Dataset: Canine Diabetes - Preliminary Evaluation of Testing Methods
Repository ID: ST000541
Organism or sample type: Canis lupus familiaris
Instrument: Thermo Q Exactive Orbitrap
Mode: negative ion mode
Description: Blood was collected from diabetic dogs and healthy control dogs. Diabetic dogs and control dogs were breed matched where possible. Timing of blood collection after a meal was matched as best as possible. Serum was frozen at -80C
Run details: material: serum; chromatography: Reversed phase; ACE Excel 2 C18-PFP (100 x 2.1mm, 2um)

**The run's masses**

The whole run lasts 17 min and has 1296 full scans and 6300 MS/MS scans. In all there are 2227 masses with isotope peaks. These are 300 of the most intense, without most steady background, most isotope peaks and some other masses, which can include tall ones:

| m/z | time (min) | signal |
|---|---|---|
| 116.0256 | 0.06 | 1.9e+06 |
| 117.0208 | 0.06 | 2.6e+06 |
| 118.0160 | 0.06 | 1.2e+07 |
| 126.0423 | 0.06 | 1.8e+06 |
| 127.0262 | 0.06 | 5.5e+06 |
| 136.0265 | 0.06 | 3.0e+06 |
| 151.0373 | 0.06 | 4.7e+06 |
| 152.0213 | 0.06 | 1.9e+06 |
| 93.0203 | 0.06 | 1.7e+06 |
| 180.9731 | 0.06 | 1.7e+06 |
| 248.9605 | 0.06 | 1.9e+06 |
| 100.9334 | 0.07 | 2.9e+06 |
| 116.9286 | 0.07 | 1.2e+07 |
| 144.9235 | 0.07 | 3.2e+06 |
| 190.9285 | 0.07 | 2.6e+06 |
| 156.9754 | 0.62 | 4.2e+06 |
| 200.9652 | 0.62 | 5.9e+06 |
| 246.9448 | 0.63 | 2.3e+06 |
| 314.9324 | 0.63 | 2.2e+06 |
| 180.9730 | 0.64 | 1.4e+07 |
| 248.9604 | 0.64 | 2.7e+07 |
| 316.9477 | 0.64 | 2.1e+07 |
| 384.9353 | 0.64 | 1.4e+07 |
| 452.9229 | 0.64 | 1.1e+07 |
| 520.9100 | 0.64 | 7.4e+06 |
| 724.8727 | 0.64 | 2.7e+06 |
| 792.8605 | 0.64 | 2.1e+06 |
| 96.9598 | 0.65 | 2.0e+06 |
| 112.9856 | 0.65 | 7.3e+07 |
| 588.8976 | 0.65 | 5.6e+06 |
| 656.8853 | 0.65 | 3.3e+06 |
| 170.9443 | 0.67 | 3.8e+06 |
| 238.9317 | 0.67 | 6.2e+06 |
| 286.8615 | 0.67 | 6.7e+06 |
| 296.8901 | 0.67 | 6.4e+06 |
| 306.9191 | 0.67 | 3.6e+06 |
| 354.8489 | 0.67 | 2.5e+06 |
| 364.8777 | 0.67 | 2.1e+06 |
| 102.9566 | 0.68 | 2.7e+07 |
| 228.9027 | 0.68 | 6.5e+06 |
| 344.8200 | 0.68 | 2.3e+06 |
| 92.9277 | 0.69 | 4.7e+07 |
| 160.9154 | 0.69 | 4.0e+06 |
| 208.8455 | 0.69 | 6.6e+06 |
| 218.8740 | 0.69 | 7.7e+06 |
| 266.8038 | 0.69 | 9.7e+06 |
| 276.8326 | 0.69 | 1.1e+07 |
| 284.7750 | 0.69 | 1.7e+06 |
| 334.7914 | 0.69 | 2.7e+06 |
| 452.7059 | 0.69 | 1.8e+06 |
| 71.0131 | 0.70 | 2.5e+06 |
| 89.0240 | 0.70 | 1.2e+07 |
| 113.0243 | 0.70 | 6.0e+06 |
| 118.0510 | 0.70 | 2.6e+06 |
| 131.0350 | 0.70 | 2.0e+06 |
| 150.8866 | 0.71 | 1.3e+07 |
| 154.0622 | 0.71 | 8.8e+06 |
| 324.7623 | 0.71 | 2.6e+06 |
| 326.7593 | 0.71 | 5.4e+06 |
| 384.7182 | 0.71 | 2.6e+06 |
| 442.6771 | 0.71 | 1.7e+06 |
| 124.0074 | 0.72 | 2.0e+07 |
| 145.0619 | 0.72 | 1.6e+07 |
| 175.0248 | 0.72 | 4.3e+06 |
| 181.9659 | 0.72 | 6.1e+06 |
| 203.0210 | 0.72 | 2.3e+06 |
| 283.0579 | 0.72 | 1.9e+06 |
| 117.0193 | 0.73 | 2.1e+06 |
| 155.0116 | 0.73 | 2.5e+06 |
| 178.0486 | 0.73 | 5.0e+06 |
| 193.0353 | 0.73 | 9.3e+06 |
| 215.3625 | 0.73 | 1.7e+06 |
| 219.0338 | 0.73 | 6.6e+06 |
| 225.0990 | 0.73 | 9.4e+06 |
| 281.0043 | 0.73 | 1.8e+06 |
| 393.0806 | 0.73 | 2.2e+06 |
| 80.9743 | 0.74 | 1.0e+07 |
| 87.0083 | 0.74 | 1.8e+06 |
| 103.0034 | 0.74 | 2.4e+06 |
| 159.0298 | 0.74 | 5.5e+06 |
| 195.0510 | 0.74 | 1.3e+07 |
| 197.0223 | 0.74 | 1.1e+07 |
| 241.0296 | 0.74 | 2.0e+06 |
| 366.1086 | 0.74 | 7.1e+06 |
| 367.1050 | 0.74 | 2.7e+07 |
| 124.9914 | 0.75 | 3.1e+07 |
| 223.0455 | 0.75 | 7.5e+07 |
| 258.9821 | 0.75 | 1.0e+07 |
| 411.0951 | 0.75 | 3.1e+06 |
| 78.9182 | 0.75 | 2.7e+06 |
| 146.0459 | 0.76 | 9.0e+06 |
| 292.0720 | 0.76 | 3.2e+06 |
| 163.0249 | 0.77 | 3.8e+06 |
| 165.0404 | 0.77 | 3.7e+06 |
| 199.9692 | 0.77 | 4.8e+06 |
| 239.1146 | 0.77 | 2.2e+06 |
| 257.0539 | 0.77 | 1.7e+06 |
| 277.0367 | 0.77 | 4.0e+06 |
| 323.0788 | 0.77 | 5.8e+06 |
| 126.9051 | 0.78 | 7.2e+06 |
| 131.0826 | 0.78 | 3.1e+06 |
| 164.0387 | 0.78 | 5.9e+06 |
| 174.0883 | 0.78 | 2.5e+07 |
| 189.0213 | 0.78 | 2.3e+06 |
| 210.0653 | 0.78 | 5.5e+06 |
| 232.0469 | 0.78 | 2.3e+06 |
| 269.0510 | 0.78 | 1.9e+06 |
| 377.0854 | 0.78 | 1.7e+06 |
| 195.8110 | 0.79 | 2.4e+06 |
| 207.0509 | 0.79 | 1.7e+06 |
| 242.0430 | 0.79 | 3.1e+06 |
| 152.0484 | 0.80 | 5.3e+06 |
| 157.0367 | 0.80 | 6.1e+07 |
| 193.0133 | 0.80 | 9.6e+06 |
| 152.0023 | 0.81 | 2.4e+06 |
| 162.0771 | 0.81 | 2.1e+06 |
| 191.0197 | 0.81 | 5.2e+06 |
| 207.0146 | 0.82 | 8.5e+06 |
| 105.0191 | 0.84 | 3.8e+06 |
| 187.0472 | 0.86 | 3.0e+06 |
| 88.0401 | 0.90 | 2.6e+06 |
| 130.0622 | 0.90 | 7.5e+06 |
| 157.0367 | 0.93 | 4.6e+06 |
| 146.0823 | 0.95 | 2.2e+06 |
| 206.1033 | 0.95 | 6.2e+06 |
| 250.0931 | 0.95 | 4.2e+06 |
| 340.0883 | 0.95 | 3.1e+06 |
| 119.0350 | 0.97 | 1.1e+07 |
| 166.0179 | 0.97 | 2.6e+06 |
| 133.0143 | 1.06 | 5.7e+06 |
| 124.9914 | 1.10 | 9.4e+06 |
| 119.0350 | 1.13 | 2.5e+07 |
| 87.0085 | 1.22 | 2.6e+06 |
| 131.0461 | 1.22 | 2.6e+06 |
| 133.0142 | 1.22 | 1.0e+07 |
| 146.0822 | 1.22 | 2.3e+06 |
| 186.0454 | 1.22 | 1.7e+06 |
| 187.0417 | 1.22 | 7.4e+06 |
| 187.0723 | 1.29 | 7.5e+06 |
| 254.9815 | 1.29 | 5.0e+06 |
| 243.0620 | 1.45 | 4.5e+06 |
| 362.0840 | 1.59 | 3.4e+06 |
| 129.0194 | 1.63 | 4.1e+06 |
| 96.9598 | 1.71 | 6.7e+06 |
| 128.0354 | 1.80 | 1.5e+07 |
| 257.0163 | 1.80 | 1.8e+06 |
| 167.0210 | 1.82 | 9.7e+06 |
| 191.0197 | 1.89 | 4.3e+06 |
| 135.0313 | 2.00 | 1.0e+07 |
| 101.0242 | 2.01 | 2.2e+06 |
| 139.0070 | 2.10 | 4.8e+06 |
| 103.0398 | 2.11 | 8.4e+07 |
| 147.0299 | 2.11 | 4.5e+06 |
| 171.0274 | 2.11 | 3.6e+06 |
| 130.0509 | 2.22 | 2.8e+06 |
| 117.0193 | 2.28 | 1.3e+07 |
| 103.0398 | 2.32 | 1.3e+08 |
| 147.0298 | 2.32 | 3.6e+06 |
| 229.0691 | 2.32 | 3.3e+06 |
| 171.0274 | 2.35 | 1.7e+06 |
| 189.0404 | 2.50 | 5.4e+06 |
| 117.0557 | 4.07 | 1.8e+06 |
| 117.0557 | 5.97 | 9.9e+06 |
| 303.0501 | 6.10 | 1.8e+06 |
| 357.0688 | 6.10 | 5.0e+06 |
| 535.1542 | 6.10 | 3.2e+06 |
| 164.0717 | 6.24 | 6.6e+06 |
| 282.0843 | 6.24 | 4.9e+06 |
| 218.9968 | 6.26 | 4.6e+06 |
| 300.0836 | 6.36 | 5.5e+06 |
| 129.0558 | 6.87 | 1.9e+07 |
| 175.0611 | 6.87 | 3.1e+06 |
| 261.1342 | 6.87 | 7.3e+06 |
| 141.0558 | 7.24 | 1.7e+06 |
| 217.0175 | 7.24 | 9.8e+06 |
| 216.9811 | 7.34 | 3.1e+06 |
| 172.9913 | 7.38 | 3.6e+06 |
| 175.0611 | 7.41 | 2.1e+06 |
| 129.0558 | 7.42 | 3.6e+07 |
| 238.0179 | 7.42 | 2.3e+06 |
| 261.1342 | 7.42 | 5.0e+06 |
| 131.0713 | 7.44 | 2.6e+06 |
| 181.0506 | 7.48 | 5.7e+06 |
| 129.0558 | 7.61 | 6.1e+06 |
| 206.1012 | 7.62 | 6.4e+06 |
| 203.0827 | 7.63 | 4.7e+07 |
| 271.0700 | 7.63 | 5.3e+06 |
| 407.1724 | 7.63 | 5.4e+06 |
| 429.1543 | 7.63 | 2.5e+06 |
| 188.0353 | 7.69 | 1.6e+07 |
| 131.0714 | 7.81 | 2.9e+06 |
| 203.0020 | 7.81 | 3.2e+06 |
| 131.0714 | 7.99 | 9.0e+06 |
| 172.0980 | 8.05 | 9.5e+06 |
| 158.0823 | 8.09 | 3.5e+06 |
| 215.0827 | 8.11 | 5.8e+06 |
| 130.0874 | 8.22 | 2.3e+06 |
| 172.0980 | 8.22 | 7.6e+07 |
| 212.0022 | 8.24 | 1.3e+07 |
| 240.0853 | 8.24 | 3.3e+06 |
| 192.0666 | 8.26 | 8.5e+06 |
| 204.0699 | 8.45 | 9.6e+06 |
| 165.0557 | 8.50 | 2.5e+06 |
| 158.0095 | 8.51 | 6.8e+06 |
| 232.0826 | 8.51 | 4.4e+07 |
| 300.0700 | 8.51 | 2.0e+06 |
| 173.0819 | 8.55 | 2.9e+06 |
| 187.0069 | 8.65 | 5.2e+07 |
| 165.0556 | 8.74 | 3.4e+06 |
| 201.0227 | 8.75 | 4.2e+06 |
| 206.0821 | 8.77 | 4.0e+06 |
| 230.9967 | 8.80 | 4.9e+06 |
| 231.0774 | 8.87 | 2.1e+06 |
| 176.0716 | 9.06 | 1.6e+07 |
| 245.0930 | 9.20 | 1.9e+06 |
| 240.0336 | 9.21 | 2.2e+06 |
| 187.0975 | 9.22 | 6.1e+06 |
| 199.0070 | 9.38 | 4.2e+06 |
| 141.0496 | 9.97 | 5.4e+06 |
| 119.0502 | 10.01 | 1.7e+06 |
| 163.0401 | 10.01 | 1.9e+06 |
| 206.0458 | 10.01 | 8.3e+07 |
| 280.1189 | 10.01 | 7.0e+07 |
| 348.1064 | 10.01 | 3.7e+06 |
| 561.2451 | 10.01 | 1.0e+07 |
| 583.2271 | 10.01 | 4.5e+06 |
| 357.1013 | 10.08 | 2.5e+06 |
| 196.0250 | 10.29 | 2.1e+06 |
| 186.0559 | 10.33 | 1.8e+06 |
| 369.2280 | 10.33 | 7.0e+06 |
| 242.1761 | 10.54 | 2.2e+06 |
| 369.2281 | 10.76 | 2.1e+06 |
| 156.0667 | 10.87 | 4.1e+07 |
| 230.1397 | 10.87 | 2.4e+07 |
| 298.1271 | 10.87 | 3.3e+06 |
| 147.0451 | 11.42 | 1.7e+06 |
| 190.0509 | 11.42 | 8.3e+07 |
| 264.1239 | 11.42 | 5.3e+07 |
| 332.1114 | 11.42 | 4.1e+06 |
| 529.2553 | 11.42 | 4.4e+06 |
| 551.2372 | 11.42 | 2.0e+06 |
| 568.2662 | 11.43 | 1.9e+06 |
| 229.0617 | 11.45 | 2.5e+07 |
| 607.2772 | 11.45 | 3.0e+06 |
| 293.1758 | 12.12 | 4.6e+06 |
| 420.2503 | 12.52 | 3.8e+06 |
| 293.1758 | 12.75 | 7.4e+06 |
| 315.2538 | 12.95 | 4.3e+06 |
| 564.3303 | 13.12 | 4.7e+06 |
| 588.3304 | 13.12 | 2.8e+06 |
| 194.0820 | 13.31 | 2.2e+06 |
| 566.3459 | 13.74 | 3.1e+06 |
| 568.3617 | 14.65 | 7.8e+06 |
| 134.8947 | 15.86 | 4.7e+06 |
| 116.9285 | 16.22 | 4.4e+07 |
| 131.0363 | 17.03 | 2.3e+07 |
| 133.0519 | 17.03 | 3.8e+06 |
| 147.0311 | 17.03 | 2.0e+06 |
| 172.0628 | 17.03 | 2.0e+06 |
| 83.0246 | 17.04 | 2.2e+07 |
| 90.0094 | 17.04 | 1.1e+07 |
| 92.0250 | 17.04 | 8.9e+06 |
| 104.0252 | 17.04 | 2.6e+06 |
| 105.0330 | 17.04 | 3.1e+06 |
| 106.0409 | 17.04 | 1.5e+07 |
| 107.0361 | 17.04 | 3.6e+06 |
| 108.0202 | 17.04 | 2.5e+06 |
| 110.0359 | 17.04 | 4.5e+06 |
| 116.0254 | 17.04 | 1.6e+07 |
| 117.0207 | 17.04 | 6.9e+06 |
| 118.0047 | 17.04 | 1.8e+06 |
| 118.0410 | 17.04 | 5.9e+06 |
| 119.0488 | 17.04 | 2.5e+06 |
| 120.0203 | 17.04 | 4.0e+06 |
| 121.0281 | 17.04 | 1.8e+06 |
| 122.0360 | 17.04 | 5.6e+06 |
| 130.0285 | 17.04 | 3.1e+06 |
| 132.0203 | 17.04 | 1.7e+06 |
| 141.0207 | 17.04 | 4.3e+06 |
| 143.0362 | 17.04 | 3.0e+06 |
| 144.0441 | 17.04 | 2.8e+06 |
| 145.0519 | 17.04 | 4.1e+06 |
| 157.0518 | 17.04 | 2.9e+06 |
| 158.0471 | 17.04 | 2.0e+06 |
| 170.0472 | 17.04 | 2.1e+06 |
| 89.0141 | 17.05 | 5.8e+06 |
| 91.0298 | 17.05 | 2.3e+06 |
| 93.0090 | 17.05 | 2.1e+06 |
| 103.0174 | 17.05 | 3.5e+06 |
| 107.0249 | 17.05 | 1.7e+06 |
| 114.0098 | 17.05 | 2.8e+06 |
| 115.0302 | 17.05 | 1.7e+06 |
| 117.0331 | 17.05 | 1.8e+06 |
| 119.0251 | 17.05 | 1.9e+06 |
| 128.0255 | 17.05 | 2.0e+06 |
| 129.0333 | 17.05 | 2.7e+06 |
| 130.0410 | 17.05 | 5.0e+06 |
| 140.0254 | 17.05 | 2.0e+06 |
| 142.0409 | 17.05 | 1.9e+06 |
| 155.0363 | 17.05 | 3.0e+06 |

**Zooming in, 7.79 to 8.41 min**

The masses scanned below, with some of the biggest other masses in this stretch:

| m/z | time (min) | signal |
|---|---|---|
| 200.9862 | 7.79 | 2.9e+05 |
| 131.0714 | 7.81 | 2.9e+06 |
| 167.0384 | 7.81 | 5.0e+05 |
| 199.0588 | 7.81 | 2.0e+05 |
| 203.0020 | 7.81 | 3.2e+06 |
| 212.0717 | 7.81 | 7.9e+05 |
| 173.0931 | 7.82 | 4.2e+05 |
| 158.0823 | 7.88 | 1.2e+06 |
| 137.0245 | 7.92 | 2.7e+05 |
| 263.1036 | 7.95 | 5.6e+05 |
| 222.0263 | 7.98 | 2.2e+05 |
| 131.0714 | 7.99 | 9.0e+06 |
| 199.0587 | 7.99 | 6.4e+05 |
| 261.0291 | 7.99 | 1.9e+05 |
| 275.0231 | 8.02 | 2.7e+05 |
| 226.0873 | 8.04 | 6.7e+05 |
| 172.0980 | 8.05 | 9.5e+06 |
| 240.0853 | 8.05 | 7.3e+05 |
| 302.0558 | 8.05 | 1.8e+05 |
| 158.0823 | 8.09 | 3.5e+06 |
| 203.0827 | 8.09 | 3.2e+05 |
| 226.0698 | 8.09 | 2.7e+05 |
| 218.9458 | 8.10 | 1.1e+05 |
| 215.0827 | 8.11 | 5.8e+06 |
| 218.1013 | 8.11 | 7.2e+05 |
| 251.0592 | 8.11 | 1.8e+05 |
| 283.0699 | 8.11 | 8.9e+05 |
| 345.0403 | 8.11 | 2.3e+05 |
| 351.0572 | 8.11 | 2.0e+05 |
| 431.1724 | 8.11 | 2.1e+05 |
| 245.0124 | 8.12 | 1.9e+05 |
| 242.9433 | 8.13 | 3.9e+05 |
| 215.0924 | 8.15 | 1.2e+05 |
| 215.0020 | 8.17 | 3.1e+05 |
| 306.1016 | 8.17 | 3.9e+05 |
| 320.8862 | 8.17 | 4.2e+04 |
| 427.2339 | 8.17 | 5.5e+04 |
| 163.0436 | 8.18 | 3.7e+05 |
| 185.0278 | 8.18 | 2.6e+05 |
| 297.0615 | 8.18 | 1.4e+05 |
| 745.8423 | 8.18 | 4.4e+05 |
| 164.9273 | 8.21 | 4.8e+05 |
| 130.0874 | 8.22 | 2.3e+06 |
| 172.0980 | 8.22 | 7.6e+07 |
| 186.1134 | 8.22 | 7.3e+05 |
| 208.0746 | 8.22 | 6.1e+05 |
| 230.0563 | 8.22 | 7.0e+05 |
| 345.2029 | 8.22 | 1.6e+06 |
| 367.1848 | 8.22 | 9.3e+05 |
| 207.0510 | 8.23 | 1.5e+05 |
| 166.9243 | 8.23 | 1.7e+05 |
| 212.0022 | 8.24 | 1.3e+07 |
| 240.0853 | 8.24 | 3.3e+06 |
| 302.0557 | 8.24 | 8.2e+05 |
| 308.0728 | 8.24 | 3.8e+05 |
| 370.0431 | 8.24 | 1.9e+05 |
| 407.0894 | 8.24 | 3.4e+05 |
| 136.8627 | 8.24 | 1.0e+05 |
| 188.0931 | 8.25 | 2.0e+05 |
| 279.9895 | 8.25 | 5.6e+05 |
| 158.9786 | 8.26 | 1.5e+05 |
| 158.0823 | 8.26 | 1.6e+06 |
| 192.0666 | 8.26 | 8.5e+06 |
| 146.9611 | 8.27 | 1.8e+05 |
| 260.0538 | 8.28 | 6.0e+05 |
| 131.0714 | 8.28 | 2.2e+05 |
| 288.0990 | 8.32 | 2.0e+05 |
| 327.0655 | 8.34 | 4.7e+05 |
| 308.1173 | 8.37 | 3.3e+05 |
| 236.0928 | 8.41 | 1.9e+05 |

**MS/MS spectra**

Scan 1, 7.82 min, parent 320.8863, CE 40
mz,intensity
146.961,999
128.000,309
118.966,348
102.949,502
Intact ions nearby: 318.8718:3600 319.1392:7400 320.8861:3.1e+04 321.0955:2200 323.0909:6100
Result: Reads as inorganic or metal-containing ion.

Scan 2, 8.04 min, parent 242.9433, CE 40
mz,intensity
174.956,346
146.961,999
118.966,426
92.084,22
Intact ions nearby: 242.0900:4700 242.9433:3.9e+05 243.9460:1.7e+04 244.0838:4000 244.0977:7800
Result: Reads as inorganic or metal-containing ion.

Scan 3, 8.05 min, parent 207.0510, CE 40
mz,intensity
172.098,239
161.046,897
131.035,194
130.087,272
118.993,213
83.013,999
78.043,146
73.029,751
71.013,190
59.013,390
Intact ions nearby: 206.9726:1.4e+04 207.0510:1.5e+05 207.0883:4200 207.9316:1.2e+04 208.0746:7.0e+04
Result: Ion formula C7H11O7-; adduct and structure open.

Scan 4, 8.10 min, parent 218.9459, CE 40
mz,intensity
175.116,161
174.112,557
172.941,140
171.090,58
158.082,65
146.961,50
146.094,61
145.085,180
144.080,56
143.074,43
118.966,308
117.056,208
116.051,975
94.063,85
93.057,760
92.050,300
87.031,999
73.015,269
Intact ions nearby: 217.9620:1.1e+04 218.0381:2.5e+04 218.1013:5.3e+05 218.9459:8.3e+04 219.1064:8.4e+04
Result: Reads as inorganic or metal-containing ion. A better scan would help confirm this. The spectrum may be mixed.

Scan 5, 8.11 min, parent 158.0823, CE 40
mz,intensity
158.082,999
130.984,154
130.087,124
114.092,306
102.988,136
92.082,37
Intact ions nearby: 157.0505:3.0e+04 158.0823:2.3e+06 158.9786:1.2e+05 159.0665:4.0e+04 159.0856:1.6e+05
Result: Fragment formulas: 130.087 C6H12NO2-, 114.092 C6H12NO-. C7H12NO3-; most likely C7H13NO3 as [M-H]-. No structure assigned.
Possible structures for C7H13NO3 [M-H]- (probability): 3-amino-5-methyl-2-oxohexanoic acid, CC(C)CC(N)C(=O)C(=O)O (18%) | 2-formamido-4-methylpentanoic acid, CC(C)CC(NC=O)C(=O)O (16%) | 2-formamido-3-methylpentanoic acid, CCC(C)C(NC=O)C(=O)O (6%) | 3-amino-4-methyl-2-oxohexanoic acid, CCC(C)C(N)C(=O)C(=O)O (6%) | 2-(2-methylbutylamino)-2-oxoacetic acid, CCC(C)CNC(=O)C(=O)O (6%) | none of these (48%)

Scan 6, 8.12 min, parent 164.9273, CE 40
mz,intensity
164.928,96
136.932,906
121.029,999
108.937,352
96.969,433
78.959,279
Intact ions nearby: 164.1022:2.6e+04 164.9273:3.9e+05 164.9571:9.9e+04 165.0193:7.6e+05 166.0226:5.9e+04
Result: Reads as inorganic or metal-containing ion. The spectrum may be mixed.

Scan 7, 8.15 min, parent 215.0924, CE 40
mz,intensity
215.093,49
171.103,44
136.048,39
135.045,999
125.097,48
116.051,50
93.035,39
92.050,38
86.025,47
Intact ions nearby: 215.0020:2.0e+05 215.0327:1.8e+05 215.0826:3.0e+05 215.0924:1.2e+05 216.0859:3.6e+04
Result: C10H15O5-; most likely C10H16O5 as [M-H]-. No structure assigned. The spectrum may be mixed.

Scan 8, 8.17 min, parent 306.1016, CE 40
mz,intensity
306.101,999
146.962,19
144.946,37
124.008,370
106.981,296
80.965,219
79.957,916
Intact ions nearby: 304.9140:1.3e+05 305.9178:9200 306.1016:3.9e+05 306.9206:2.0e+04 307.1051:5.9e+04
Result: C12H20NO6S-; most likely C12H21NO6S as [M-H]-. No structure assigned.

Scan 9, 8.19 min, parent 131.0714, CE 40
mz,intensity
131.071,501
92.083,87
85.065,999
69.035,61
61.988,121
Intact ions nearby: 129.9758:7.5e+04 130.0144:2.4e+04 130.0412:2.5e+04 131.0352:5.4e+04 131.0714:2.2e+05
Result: Assigned ions: 85.065 C5H9O-, 69.035 C4H5O-. Ion formula C6H11O3-; adduct and structure open.

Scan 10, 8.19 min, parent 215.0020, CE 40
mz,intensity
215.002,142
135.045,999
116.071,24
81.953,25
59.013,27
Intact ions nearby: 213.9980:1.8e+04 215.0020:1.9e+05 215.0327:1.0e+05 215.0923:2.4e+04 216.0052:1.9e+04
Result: C8H7O5S-; most likely C8H8O5S as [M-H]-. No structure assigned. Likely class: Organic sulfuric acids and derivatives.
Possible structures for C8H8O5S [M-H]- (probability): (5-ethenyl-2-hydroxyphenyl)oxidanesulfonic acid, C=Cc1ccc(O)c(OS(=O)(=O)O)c1 (13%) | (4-ethenyl-2-hydroxyphenyl) hydrogen sulfate, C=Cc1ccc(OS(=O)(=O)O)c(O)c1 (in silico) (4%) | none of these (83%)

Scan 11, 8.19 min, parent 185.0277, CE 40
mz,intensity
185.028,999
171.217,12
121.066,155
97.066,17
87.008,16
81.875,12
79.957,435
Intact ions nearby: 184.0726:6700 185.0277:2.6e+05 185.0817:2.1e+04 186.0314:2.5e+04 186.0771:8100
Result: C8H9O3S-; most likely C8H10O3S as [M-H]-. No structure assigned. Likely class: Benzene and substituted derivatives.
Possible structures for C8H10O3S [M-H]- (probability): 2-ethylbenzenesulfonic acid, CCc1ccccc1S(=O)(=O)O (38%) | 4-ethylphenylsulfonic acid, CCc1ccc(S(=O)(=O)O)cc1 (13%) | none of these (49%)

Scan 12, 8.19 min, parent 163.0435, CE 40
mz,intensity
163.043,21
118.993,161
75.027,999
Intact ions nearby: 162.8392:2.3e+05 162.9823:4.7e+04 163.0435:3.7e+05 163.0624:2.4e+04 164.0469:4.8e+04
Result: C6H11O3S-; most likely C6H12O3S as [M-H]-. No structure assigned.

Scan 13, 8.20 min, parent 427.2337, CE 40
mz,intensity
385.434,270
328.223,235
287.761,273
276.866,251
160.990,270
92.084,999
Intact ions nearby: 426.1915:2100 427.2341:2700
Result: Best ion formula, uncertain: C22H35O8-. Much of the strong signal is not assigned to this ion.

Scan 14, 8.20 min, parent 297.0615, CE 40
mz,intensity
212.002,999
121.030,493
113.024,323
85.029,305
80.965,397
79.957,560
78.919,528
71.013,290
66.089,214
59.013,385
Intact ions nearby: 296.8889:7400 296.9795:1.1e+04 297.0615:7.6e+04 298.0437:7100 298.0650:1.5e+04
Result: Precursor loses C6H8O6 to 121.030. Ion formula C13H13O8-; adduct and structure open. Much of the strong signal is not assigned to this ion.

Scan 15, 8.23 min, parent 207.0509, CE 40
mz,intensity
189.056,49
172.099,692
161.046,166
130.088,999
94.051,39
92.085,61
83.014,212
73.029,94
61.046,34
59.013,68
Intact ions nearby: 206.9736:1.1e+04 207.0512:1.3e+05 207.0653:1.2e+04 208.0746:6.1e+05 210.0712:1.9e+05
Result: Precursor loses CH2O2 to 161.046. Fragments: 161.046 C6H9O5-, 83.014 C4H3O2-. Best ion formula, uncertain: C7H11O7-. Much of the strong signal is not assigned to this ion.

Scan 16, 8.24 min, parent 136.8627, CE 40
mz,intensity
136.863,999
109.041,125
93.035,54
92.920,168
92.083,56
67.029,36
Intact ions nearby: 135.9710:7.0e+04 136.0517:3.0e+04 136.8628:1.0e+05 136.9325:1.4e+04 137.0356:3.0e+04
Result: Reads as inorganic or metal-containing ion.

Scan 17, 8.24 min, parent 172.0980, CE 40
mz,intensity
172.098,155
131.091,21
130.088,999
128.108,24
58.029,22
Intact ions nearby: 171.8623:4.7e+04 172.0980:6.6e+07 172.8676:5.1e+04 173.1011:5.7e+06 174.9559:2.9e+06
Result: Precursor loses C2H2O to 130.088. Tentatively N-acetyl-l-leucine, CC(=O)NC(CC(C)C)C(=O)O or a related isomer (C8H15NO3, [M-H]-).

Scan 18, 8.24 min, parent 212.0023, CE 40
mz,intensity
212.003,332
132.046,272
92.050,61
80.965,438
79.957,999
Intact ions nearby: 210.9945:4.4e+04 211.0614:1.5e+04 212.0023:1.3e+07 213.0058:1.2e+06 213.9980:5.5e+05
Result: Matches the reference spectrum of Indoxyl sulfate. Formula C8H7NO4S, ion [M-H]-, structure c1ccc2c(OS(=O)(=O)O)c[nH]c2c1.

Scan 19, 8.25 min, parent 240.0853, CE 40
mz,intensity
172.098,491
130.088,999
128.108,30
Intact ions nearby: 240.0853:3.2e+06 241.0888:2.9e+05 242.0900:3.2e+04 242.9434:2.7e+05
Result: Elutes with scan 17, and together they fit one molecule, C8H15NO3, as [M-H]- there and [M-H+HCOONa]- here. The ion is then C9H15NNaO5-.

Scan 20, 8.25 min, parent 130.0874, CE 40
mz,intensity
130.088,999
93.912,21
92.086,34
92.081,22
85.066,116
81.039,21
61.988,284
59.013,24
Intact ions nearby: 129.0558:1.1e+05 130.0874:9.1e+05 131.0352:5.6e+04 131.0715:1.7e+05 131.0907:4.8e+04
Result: Elutes with scan 17, which has this ion among its fragments, so it may be a piece broken off in the ion source. Without that clue: Precursor loses CH3NO to 85.066. Peaks explained: 85.066 C5H9O-, 59.013 C2H3O2-. Ion formula C6H12NO2-; adduct and structure open.

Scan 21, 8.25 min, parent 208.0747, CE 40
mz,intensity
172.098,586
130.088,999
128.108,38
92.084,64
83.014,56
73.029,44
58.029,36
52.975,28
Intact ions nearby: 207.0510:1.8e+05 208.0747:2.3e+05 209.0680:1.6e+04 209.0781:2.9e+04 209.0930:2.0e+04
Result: Appears at about the same time as scan 17, and together they fit one molecule, C8H15NO3, as [M-H]- there and [M+Cl]- here. The ion is then C8H15ClNO3-.
Possible structures (probability): N-acetyl-l-leucine, CC(=O)NC(CC(C)C)C(=O)O as [M+Cl]- (15%) | N-Acetyl-allo-isoleucine, CCC(C)C(NC(C)=O)C(=O)O as [M+Cl]- (6%) | 2-[(3-chloro-2-hydroxypropyl)amino]-3-methylbutanoic acid, CC(C)C(NCC(O)CCl)C(=O)O as [M-H]- (3%) | none of these (76%)

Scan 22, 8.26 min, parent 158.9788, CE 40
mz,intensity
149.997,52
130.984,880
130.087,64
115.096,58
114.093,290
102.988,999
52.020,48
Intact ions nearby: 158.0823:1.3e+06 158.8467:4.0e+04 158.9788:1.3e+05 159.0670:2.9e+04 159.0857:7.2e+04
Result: Reads as magnesium adduct ion (MgC3H3O6-). A better scan would help confirm this. The spectrum may be mixed.

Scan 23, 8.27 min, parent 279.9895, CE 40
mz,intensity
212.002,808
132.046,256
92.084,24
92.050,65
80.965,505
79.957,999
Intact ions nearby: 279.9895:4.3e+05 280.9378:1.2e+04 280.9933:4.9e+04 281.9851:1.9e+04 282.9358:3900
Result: Elutes with scan 18, and the two masses fit one molecule, C8H7NO4S, as [M-H]- there and [M-H+HCOONa]- here. Tentatively Indoxyl sulfate, O=S(=O)(O)Oc1c[nH]c2ccccc12 (C8H7NO4S, [M-H+HCOONa]-). Likely class: Organic sulfuric acids and derivatives. This ion alone may not settle the call.

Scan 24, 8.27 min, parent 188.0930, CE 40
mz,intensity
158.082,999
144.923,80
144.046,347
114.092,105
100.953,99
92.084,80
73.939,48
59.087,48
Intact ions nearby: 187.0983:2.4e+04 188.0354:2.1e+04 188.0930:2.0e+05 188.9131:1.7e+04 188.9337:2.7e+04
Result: Precursor loses CH2O to 158.082, C2H2O3 to 114.092. C8H14NO4-; most likely C8H15NO4 as [M-H]-. No structure assigned.

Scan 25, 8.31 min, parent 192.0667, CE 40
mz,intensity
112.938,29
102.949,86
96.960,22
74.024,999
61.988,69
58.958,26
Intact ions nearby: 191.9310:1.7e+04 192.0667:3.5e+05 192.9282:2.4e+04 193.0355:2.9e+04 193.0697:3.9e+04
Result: Best ion formula, uncertain: C10H10NO3-.
Possible structures for C10H11NO3 [M-H]- (probability): Phenylacetylglycine, O=C(O)CNC(=O)Cc1ccccc1 (14%) | none of these (86%)

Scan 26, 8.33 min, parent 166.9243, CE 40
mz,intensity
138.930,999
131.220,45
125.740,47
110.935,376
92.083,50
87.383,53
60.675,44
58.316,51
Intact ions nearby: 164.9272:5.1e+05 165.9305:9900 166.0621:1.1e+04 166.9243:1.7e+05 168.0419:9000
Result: Reads as inorganic or metal-containing ion. A better scan would help confirm this.

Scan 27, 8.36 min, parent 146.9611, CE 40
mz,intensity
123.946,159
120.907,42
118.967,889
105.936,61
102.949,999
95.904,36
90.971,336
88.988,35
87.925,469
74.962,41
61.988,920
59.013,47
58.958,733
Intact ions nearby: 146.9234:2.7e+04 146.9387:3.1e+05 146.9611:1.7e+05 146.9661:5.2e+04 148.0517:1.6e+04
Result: Reads as inorganic or metal-containing ion. The spectrum may be mixed.

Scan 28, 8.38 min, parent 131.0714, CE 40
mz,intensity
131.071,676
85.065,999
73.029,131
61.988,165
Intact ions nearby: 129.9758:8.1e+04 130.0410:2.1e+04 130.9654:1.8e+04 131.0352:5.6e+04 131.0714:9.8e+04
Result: Assigned product ions: 85.065 C5H9O-, 73.029 C3H5O2-. Ion formula C6H11O3-; adduct and structure open.

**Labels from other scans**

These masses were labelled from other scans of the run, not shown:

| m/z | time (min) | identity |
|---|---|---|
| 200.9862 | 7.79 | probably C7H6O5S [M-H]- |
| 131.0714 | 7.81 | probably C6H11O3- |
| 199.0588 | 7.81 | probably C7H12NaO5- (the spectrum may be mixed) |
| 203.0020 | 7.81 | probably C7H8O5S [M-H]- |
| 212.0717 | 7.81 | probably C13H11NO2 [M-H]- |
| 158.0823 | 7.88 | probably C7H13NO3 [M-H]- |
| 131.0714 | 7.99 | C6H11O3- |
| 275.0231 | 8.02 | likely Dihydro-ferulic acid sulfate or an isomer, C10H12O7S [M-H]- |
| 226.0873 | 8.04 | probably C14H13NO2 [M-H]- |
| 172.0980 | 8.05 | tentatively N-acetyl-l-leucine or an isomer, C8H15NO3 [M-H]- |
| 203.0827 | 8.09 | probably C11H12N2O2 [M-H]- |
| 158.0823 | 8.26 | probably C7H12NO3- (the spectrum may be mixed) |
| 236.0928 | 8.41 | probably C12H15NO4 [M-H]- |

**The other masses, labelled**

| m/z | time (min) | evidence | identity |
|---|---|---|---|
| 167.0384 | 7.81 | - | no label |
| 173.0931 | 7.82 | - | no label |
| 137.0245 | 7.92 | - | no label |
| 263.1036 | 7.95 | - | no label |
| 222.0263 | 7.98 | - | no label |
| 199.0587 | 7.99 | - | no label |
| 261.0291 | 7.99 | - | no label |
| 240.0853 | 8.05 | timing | probably [M-H+HCOONa]- of the molecule that gives 172.0980 (tentatively N-acetyl-l-leucine or an isomer) |
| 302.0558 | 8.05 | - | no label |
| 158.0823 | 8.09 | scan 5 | probably C7H13NO3 [M-H]- |
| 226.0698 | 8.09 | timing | probably [M-H+HCOONa]- of the molecule that gives 158.0823 (C7H13NO3) |
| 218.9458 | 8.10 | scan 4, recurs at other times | probably an inorganic or metal-containing ion (perhaps background, or a peak's tail) |
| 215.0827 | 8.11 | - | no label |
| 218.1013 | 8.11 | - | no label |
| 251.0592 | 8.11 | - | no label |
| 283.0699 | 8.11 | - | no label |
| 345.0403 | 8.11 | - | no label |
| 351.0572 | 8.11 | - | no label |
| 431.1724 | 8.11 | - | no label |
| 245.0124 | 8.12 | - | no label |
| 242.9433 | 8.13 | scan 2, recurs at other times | probably an inorganic or metal-containing ion (perhaps background, or a peak's tail) |
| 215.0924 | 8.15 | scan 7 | probably C10H16O5 [M-H]- (the spectrum may be mixed) |
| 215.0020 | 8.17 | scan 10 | probably C8H8O5S [M-H]- |
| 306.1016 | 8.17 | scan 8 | probably C12H21NO6S [M-H]- |
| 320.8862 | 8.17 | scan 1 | probably an inorganic or metal-containing ion |
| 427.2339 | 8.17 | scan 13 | tentatively C22H35O8- (the spectrum may be mixed) |
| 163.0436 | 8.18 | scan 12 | probably C6H12O3S [M-H]- |
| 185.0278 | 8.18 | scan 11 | probably C8H10O3S [M-H]- |
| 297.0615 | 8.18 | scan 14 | probably C13H13O8- (the spectrum may be mixed) |
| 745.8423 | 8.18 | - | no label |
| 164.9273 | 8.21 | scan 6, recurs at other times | probably an inorganic or metal-containing ion (perhaps background, or a peak's tail) |
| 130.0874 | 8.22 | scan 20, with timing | C6H12NO2-, probably an in-source fragment of the molecule that gives 172.0980 (tentatively N-acetyl-l-leucine or an isomer) |
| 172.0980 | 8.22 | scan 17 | tentatively N-acetyl-l-leucine or an isomer, C8H15NO3 [M-H]- |
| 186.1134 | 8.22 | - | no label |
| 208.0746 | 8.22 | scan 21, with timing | probably [M+Cl]- of the molecule that gives 172.0980 (tentatively N-acetyl-l-leucine or an isomer) |
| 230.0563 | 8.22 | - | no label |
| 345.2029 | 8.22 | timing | probably [2M-H]- of the molecule that gives 172.0980 (tentatively N-acetyl-l-leucine or an isomer) |
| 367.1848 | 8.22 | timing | probably [2M+Na-2H]- of the molecule that gives 172.0980 (tentatively N-acetyl-l-leucine or an isomer) |
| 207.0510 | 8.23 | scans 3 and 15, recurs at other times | C7H11O7- (perhaps background, or a peak's tail) |
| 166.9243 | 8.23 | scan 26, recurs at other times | probably an inorganic or metal-containing ion (perhaps background, or a peak's tail) |
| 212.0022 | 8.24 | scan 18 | putatively Indoxyl sulfate, C8H7NO4S [M-H]- |
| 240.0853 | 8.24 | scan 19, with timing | probably [M-H+HCOONa]- of the molecule that gives 172.0980 (tentatively N-acetyl-l-leucine or an isomer) |
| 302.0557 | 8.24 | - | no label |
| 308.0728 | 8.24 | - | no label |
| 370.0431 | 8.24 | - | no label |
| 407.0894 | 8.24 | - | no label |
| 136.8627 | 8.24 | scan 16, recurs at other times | probably an inorganic or metal-containing ion (perhaps background, or a peak's tail) |
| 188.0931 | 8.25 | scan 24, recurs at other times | probably C8H15NO4 [M-H]- (perhaps background, or a peak's tail) |
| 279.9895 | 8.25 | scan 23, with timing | probably [M-H+HCOONa]- of the molecule that gives 212.0022 (putatively Indoxyl sulfate) |
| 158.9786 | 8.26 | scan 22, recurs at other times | probably a magnesium adduct ion (perhaps background, or a peak's tail) |
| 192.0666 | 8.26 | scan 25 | tentatively C10H10NO3- |
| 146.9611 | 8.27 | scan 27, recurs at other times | probably an inorganic or metal-containing ion (perhaps background, or a peak's tail) |
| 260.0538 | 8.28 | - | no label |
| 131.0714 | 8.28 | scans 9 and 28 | C6H11O3- |
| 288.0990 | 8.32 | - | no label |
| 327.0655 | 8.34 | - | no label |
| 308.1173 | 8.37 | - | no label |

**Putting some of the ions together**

- At 8.05 min, 2 masses probably come from one molecule, tentatively N-acetyl-l-leucine or an isomer (C8H15NO3): 172.0980 [M-H]- and 240.0853 [M-H+HCOONa]-.
- At 8.09 min, 2 masses probably come from one molecule, C7H13NO3: 158.0823 [M-H]- and 226.0698 [M-H+HCOONa]-.
- At 8.22 min, 6 masses probably come from one molecule, tentatively N-acetyl-l-leucine or an isomer (C8H15NO3): 172.0980 [M-H]-, 208.0746 [M+Cl]-, 240.0853 [M-H+HCOONa]-, 345.2029 [2M-H]-, 367.1848 [2M+Na-2H]- and 130.0874 fragment.
- At 8.24 min, 2 masses probably come from one molecule, putatively Indoxyl sulfate (C8H7NO4S): 212.0022 [M-H]- and 279.9895 [M-H+HCOONa]-.